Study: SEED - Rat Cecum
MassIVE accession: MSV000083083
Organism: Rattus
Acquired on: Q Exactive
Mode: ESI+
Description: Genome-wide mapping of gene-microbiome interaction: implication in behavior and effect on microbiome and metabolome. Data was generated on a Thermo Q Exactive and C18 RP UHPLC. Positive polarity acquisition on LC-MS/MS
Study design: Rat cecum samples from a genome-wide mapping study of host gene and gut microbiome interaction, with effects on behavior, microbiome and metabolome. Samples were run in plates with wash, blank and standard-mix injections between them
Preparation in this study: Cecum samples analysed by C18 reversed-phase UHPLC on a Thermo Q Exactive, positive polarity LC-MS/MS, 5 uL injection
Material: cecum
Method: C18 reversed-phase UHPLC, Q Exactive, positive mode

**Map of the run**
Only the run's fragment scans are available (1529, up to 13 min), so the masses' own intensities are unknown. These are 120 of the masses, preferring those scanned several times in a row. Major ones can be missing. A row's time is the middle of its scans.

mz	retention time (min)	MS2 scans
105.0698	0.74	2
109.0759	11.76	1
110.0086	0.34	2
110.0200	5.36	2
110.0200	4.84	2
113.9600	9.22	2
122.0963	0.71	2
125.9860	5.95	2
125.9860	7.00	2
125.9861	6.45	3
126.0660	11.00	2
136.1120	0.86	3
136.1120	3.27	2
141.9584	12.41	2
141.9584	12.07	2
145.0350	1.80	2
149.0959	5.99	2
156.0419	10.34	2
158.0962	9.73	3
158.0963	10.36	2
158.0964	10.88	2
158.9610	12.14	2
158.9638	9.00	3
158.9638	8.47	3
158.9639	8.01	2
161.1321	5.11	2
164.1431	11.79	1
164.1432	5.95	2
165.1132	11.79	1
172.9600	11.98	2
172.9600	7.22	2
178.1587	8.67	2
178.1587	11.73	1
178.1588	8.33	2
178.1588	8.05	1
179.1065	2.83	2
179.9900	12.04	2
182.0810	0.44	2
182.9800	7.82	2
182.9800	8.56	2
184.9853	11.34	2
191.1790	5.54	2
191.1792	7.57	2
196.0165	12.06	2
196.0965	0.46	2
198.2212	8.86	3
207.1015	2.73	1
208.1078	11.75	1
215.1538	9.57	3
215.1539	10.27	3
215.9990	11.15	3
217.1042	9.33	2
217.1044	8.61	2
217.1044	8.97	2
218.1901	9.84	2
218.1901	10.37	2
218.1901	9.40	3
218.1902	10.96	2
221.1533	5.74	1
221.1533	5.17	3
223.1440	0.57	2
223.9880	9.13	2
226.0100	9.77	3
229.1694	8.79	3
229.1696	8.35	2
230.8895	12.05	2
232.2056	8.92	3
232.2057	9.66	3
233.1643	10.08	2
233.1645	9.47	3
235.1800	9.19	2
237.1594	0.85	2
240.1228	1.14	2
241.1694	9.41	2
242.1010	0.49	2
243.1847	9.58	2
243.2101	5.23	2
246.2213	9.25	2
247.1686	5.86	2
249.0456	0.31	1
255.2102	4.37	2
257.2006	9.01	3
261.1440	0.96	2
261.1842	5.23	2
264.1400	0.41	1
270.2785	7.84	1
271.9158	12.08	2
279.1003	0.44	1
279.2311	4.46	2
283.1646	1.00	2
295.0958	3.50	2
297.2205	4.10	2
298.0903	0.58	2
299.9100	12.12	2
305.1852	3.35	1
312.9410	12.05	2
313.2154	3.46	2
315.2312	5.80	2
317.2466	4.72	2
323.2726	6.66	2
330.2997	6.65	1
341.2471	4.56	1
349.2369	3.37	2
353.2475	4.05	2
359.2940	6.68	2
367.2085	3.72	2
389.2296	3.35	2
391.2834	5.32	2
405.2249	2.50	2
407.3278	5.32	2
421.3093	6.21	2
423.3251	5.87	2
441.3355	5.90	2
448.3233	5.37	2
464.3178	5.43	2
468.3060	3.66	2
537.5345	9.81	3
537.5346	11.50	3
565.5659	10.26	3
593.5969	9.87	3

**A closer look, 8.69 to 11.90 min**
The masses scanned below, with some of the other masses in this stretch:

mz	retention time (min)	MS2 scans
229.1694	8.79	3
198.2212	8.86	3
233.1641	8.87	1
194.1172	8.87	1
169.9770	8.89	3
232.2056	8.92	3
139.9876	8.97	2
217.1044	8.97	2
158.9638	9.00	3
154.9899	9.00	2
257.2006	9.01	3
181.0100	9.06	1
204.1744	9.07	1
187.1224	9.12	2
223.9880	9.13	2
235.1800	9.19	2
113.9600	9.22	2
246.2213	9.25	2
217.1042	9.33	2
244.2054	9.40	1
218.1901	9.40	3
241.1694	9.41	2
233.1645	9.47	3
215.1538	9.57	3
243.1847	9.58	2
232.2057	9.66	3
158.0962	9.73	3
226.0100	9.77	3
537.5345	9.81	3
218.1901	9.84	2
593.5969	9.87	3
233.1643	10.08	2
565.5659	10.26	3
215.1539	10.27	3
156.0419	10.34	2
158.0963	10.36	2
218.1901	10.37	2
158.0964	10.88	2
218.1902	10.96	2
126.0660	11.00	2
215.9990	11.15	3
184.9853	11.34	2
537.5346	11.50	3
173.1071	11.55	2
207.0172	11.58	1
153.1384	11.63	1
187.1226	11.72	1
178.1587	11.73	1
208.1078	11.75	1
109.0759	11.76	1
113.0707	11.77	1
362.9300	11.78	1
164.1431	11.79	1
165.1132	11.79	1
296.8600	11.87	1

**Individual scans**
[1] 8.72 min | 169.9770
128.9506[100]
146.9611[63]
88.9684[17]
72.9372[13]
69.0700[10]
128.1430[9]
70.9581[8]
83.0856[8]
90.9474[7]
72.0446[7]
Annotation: Reads as inorganic or metal-containing ion.

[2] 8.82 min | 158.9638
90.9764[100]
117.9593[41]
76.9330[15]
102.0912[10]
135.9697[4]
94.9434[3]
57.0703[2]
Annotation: Reads as salt cluster ion.

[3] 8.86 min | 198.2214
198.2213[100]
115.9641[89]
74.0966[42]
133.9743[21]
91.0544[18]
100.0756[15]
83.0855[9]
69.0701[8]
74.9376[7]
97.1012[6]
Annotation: Tentative composition C13H28N+.

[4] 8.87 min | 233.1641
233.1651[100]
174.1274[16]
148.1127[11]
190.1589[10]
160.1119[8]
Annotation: Ion C14H21N2O+, likely [M+H]+ of C14H20N2O; structure open.
Peak formulas, by exact mass:
  148.1127 C10H14N+ loss of C4H7NO
  160.1119 C11H14N+ loss of C3H7NO
  174.1274 C12H16N+ loss of C2H5NO
  190.1589 C13H20N+ loss of HNCO
  233.1651 C14H21N2O+ precursor

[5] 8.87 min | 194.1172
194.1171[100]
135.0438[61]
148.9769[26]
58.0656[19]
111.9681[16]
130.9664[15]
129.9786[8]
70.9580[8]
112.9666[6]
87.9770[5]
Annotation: Ion C11H16NO2+, likely [M]+ of C11H16NO2; structure open.
Possible structures for C11H16NO2 [M]+ (probability):
  (4-carboxyphenyl)methyl-trimethylazanium, C[N+](C)(C)Cc1ccc(C(=O)O)cc1 0.53
  not listed 0.47
Peak formulas, by exact mass:
  58.0656 C3H8N+ loss of C8H8O2
  135.0438 C8H7O2+ loss of C3H9N
  194.1171 C11H16NO2+ precursor

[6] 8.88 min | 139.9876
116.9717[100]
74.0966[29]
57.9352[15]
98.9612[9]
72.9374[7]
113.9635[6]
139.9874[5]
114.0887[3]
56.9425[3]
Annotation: Reads as inorganic or metal-containing ion.

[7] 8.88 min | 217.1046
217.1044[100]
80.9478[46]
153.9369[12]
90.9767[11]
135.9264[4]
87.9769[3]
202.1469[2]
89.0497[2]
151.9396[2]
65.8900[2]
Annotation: Reads as inorganic or metal-containing ion.

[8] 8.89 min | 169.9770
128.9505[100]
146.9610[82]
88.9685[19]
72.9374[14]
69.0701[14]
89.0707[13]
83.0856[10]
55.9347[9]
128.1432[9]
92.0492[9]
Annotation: Reads as inorganic or metal-containing ion.

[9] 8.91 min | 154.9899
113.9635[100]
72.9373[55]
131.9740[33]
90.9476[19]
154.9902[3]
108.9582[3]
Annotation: Reads as inorganic or metal-containing ion.

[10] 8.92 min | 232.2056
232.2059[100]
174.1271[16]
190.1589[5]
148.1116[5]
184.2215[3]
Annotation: Ion C16H26N+, likely [M+H]+ of C16H25N; structure open.
Peak formulas, by exact mass:
  148.1116 C10H14N+ loss of C6H12
  174.1271 C12H16N+ loss of C4H10
  190.1589 C13H20N+ loss of C3H6
  232.2059 C16H26N+ precursor

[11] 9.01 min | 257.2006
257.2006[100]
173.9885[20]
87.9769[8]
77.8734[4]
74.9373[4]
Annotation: Tentative composition C17H25N2+. Another ion of the same compound would help confirm this.

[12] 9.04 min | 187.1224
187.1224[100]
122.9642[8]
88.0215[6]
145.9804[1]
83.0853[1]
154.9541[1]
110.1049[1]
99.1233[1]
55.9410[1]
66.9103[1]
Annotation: Tentative composition C12H15N2+. Another ion of the same compound would help confirm this.

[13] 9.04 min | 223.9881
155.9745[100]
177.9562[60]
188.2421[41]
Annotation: Reads as inorganic or metal-containing ion. A better scan would help confirm this.

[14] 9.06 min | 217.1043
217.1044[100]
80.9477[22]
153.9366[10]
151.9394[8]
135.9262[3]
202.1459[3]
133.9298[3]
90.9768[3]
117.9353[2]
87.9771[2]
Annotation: Reads as inorganic or metal-containing ion.

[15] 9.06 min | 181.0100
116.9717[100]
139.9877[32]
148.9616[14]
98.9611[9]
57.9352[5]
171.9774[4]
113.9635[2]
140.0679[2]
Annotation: Reads as inorganic or metal-containing ion.

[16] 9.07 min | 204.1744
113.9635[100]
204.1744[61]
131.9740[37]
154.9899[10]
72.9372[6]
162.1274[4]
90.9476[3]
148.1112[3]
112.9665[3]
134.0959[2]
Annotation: Tentative composition C14H22N+. The call may need more than this one scan. Much of the strong signal is not assigned to this ion.

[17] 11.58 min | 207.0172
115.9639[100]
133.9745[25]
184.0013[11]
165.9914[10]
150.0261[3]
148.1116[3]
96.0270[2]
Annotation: Reads as inorganic or metal-containing ion.

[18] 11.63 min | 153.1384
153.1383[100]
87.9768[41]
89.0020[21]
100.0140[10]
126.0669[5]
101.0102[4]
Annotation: Tentative composition C9H17N2+.

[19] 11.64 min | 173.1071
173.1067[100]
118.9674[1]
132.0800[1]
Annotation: Tentative composition C11H13N2+. A better scan would help confirm this.

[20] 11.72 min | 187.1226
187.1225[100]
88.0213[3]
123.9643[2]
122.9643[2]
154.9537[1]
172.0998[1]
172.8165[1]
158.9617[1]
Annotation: Tentative composition C12H15N2+. Another ion of the same compound would help confirm this.

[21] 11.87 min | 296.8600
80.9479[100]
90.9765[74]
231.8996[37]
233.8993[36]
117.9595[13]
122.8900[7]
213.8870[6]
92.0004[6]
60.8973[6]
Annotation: Reads as inorganic or metal-containing ion.

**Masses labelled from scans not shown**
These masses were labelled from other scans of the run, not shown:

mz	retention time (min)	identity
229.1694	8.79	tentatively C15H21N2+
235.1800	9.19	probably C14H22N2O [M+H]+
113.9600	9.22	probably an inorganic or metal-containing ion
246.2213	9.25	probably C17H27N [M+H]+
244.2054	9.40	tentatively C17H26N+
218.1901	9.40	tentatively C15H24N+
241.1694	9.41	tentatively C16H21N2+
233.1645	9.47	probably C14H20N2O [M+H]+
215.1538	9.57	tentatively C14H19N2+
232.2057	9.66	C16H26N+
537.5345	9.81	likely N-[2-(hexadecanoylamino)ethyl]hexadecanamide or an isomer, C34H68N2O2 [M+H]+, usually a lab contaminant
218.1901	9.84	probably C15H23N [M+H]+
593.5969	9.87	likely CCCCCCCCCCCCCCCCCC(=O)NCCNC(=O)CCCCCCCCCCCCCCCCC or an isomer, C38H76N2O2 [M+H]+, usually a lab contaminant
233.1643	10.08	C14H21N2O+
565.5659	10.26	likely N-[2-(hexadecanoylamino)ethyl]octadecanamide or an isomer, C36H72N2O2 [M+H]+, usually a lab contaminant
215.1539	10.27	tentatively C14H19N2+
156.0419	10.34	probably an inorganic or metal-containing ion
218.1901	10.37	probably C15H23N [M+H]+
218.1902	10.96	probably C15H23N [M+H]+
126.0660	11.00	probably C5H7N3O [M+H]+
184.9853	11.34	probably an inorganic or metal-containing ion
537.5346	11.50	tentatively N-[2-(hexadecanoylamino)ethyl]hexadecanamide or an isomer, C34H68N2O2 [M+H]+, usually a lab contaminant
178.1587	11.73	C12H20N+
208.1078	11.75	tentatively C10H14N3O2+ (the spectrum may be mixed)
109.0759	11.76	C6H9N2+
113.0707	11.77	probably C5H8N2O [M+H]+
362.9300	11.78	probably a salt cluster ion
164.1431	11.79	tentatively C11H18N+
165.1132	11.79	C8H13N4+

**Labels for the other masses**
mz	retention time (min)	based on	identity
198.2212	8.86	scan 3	tentatively C13H28N+
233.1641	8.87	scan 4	probably C14H20N2O [M+H]+
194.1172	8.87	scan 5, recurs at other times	probably C11H16NO2 [M]+ (perhaps background, or a peak's tail)
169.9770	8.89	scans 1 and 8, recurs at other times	probably an inorganic or metal-containing ion (perhaps background, or a peak's tail)
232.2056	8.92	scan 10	probably C16H25N [M+H]+
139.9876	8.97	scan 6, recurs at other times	probably an inorganic or metal-containing ion (perhaps background, or a peak's tail)
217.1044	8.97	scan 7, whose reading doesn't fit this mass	unknown
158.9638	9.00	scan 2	probably a salt cluster ion
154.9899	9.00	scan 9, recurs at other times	probably an inorganic or metal-containing ion (perhaps background, or a peak's tail)
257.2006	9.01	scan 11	tentatively C17H25N2+
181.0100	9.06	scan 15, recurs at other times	probably an inorganic or metal-containing ion (perhaps background, or a peak's tail)
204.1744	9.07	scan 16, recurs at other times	tentatively C14H22N+ (the spectrum may be mixed) (perhaps background, or a peak's tail)
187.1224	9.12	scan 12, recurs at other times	tentatively C12H15N2+ (perhaps background, or a peak's tail)
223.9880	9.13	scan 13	probably an inorganic or metal-containing ion
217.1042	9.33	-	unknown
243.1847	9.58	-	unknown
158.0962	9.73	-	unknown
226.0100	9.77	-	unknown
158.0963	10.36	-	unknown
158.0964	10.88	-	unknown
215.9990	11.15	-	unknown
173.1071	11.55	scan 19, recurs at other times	tentatively C11H13N2+ (perhaps background, or a peak's tail)
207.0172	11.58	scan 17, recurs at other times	probably an inorganic or metal-containing ion (perhaps background, or a peak's tail)
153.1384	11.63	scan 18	tentatively C9H17N2+
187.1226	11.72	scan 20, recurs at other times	tentatively C12H15N2+ (perhaps background, or a peak's tail)
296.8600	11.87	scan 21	probably an inorganic or metal-containing ion